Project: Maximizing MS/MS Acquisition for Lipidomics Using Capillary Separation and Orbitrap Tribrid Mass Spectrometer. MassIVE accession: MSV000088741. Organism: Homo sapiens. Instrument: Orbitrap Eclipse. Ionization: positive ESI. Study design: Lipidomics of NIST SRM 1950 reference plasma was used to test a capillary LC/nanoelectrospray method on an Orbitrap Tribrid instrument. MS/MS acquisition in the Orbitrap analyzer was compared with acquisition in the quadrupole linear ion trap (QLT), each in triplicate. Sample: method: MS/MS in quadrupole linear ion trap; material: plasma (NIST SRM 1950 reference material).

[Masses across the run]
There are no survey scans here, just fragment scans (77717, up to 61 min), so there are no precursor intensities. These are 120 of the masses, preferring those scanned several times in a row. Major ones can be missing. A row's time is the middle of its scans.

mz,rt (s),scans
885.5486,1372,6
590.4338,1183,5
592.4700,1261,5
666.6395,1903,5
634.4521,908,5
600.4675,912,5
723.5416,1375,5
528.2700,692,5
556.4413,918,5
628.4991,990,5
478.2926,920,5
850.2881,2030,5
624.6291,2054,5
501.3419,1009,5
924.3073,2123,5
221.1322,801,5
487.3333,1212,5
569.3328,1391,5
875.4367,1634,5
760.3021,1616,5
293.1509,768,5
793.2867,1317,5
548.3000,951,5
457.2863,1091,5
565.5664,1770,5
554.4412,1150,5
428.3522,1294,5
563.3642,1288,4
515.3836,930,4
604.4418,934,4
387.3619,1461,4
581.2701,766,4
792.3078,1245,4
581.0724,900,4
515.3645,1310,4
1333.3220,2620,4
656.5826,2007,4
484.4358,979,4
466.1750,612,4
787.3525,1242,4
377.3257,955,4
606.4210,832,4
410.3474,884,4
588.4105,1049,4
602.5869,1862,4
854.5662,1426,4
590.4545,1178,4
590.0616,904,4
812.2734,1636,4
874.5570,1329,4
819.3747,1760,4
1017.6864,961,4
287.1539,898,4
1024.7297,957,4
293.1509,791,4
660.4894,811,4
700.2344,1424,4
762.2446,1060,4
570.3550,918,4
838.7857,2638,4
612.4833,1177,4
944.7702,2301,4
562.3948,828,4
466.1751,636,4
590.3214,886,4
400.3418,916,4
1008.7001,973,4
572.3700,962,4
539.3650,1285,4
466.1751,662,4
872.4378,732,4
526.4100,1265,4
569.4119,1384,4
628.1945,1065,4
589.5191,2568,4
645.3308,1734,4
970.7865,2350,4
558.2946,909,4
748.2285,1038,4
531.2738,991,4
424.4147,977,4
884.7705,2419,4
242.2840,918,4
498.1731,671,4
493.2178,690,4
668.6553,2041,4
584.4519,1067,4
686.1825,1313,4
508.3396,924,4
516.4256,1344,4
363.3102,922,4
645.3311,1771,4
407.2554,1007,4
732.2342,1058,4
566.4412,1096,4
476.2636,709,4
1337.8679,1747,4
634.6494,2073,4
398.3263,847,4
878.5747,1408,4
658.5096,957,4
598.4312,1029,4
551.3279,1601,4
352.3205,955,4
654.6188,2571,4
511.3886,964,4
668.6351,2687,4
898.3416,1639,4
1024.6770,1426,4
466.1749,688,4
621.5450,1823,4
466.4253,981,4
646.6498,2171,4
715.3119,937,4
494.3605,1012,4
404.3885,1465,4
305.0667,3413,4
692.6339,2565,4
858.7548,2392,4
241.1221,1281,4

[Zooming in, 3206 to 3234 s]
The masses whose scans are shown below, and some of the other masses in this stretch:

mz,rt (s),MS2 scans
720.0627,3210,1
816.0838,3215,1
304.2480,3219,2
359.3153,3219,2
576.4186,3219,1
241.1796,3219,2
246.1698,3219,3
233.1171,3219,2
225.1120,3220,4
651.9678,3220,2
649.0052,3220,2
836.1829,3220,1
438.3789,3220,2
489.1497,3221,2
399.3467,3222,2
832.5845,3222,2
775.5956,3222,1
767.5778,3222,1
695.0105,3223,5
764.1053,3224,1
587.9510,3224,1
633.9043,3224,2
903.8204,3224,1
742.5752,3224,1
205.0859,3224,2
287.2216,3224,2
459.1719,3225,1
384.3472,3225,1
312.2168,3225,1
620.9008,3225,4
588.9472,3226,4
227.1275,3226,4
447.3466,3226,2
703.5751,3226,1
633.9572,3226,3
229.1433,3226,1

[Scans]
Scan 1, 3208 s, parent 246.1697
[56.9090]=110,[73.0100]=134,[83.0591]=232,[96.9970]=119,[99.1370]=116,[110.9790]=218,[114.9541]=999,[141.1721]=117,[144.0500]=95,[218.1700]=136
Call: Tentative composition C12H24NO4+. Much of the strong signal is not assigned to this ion.

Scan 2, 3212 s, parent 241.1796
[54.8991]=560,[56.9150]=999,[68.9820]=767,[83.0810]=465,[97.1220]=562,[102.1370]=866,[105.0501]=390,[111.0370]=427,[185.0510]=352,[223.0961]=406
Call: No annotation.

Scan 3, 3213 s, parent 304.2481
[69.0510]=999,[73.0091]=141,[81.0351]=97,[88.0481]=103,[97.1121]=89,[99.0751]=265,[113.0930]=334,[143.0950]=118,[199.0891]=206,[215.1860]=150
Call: Tentative composition C16H34NO4+. A better scan would help confirm this. Much of the strong signal is not assigned to this ion.

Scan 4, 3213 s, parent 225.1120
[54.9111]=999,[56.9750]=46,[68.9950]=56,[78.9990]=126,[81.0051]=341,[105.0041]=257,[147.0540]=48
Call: The ion is C12H17O4+. A better scan would help confirm this. Much of the strong signal is not assigned to this ion.

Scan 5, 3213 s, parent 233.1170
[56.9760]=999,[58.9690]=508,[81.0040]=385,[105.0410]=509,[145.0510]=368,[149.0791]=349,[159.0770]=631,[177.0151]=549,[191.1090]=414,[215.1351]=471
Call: Not annotated.

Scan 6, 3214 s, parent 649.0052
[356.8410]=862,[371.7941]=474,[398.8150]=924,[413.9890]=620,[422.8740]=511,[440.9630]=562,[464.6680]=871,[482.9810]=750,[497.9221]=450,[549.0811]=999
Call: Likely inorganic or metal-containing ion.

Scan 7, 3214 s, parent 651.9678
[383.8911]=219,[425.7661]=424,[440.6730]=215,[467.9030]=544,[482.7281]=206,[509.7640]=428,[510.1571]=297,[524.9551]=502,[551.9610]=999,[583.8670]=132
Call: Likely inorganic or metal-containing ion.

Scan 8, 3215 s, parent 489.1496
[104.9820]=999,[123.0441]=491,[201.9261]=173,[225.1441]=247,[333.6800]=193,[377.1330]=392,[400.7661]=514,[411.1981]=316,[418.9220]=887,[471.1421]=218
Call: No annotation.

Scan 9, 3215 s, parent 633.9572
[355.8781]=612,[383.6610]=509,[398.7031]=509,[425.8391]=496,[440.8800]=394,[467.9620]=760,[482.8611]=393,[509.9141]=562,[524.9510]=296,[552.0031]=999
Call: Likely inorganic or metal-containing ion.

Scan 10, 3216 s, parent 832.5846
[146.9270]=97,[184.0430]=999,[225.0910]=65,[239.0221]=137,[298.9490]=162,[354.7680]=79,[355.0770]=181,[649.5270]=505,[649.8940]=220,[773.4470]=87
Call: Tentative composition C48H83NO8P+. A better scan would help confirm this.

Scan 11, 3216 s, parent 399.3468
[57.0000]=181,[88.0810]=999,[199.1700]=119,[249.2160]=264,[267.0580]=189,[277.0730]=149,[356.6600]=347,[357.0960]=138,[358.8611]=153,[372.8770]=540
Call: Tentative composition C24H47O4+. Much of the strong signal is not assigned to this ion.

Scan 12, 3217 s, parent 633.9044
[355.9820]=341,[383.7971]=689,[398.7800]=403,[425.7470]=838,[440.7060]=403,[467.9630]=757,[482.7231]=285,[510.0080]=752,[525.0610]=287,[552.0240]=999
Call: Likely inorganic or metal-containing ion.

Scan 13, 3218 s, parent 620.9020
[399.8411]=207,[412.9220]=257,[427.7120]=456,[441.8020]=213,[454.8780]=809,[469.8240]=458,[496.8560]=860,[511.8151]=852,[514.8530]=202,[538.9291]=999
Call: Likely inorganic or metal-containing ion.

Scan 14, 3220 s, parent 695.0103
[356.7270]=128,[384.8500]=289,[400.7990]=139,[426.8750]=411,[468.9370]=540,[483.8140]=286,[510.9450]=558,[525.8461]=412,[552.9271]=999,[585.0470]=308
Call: Likely inorganic or metal-containing ion.

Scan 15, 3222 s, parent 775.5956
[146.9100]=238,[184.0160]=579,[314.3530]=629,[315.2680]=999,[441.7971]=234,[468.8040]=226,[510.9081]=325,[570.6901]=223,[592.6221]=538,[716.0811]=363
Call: Probably PC 34:2, C42H80NO8P, as [M+NH4]+. Much of the strong signal is not assigned to this ion.

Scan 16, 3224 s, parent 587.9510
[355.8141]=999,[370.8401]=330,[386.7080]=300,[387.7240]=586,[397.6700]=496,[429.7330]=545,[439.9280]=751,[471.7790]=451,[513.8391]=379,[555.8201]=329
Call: Likely inorganic or metal-containing ion.

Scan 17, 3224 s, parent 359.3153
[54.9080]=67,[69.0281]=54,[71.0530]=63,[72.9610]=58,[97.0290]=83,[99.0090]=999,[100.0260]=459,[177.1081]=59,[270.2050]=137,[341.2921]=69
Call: The ion is C21H43O4+. A better scan would help confirm this.

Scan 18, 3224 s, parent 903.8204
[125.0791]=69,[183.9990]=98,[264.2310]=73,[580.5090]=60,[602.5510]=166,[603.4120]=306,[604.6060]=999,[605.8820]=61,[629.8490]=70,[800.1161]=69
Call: Tentative composition C57H108NO6+. The selected precursor is its M+1 isotope peak.

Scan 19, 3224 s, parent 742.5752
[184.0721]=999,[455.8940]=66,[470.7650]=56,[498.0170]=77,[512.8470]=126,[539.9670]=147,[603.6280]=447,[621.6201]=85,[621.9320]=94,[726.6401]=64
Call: Level 3: PC O-34:3 | C42H80NO7P | [M+H]+.
Peak assignments:
- 184.0721: C5H15NO4P+

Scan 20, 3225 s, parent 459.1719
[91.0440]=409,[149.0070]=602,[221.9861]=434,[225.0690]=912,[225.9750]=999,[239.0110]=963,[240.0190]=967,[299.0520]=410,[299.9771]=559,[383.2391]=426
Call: No annotation.

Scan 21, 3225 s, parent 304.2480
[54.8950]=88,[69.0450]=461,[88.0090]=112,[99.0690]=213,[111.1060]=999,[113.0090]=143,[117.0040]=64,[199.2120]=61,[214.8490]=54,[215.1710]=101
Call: Tentative composition C16H34NO4+. A better scan would help confirm this. Much of the strong signal is not assigned to this ion.

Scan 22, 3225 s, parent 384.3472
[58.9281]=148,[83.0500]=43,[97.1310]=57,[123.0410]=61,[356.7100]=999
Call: Tentative composition C23H46NO3+. Much of the strong signal is not assigned to this ion.

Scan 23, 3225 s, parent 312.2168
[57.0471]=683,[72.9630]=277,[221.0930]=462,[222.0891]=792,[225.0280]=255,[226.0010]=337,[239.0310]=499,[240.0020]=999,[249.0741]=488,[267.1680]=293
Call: Tentative composition C17H30NO4+. This ion alone may not settle the call. Much of the strong signal is not assigned to this ion.

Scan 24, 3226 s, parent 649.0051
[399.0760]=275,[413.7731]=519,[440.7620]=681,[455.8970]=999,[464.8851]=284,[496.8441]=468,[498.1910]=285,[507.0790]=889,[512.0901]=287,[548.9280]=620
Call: Likely inorganic or metal-containing ion.

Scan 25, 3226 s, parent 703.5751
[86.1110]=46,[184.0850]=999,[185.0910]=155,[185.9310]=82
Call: Tentative composition C39H80N2O6P+.

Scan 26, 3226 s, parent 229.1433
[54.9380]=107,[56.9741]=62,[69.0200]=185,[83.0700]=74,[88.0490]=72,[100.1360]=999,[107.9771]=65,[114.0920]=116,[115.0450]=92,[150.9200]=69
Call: Tentative composition C12H21O4+. This ion alone may not settle the call. Much of the strong signal is not assigned to this ion.

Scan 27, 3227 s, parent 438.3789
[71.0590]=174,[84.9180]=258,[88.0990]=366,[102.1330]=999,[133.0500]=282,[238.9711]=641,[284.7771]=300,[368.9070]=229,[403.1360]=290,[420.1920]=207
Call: Unknown.

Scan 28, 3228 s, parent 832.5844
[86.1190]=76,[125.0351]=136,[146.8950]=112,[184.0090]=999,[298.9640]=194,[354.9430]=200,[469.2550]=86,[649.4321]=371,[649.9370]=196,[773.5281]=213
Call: The ion is C46H84NNaO8P+. This ion alone may not settle the call.

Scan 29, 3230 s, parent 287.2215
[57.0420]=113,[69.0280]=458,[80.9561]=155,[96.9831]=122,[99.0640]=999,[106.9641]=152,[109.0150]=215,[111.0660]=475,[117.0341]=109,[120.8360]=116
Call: Tentative composition C16H31O4+. A better scan would help confirm this.

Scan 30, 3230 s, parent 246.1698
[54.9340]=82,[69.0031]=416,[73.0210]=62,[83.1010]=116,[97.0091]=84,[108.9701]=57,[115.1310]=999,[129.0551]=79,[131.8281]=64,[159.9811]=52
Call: Tentative composition C12H24NO4+. Much of the strong signal is not assigned to this ion.

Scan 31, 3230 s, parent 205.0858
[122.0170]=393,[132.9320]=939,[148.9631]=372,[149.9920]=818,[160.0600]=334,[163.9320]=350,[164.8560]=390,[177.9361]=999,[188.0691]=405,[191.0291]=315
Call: Tentative composition C12H13O3+. Much of the strong signal is not assigned to this ion.

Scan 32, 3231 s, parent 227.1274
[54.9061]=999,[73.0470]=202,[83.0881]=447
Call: The ion is C12H19O4+. A better scan would help confirm this. Much of the strong signal is not assigned to this ion.

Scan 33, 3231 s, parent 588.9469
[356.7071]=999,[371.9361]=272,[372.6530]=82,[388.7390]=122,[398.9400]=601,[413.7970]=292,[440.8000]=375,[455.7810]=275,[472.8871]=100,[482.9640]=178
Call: Likely inorganic or metal-containing ion.

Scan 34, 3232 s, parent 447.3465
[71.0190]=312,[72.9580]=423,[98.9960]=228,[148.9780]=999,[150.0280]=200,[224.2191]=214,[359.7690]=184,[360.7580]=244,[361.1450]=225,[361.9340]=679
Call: Tentative composition C28H47O4+. Much of the strong signal is not assigned to this ion.

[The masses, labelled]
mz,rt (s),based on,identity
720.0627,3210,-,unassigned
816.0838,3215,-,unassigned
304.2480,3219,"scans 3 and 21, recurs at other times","tentatively C16H34NO4+ (the spectrum may be mixed) (perhaps background, or a peak's tail)"
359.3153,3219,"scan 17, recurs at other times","probably C21H43O4+ (perhaps background, or a peak's tail)"
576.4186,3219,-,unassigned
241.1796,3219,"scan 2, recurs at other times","unassigned (perhaps background, or a peak's tail)"
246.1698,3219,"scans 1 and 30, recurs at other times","tentatively C12H24NO4+ (the spectrum may be mixed) (perhaps background, or a peak's tail)"
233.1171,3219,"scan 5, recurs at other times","unassigned (perhaps background, or a peak's tail)"
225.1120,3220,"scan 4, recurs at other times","probably C12H17O4+ (the spectrum may be mixed) (perhaps background, or a peak's tail)"
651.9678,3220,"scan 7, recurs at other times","probably an inorganic or metal-containing ion (perhaps background, or a peak's tail)"
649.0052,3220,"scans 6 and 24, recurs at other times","probably an inorganic or metal-containing ion (perhaps background, or a peak's tail)"
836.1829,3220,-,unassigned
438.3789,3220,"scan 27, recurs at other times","unassigned (perhaps background, or a peak's tail)"
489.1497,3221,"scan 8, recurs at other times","unassigned (perhaps background, or a peak's tail)"
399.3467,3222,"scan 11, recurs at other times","tentatively C24H47O4+ (the spectrum may be mixed) (perhaps background, or a peak's tail)"
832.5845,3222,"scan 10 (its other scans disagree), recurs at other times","tentatively C48H83NO8P+ (perhaps background, or a peak's tail)"
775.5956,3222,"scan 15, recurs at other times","likely PC 34:2, C42H80NO8P [M+NH4]+ (the spectrum may be mixed) (perhaps background, or a peak's tail)"
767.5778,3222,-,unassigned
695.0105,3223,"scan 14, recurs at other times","probably an inorganic or metal-containing ion (perhaps background, or a peak's tail)"
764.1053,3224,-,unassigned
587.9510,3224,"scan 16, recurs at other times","probably an inorganic or metal-containing ion (perhaps background, or a peak's tail)"
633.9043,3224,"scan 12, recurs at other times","probably an inorganic or metal-containing ion (perhaps background, or a peak's tail)"
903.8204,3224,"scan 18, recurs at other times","perhaps an isotope peak of C57H108NO6+ (perhaps background, or a peak's tail)"
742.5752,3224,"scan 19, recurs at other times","PC O-34:3, C42H80NO7P [M+H]+ (perhaps background, or a peak's tail)"
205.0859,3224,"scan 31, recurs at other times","tentatively C12H13O3+ (the spectrum may be mixed) (perhaps background, or a peak's tail)"
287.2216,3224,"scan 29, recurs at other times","tentatively C16H31O4+ (perhaps background, or a peak's tail)"
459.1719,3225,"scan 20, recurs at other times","unassigned (perhaps background, or a peak's tail)"
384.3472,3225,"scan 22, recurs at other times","tentatively C23H46NO3+ (the spectrum may be mixed) (perhaps background, or a peak's tail)"
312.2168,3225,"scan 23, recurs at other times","tentatively C17H30NO4+ (the spectrum may be mixed) (perhaps background, or a peak's tail)"
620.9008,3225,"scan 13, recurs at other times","probably an inorganic or metal-containing ion (perhaps background, or a peak's tail)"
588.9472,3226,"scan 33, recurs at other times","probably an inorganic or metal-containing ion (perhaps background, or a peak's tail)"
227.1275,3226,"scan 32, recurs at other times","probably C12H19O4+ (the spectrum may be mixed) (perhaps background, or a peak's tail)"
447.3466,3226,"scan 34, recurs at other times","tentatively C28H47O4+ (the spectrum may be mixed) (perhaps background, or a peak's tail)"
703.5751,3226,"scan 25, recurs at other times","tentatively C39H80N2O6P+ (perhaps background, or a peak's tail)"
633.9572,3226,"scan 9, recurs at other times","probably an inorganic or metal-containing ion (perhaps background, or a peak's tail)"
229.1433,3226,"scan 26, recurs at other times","tentatively C12H21O4+ (the spectrum may be mixed) (perhaps background, or a peak's tail)"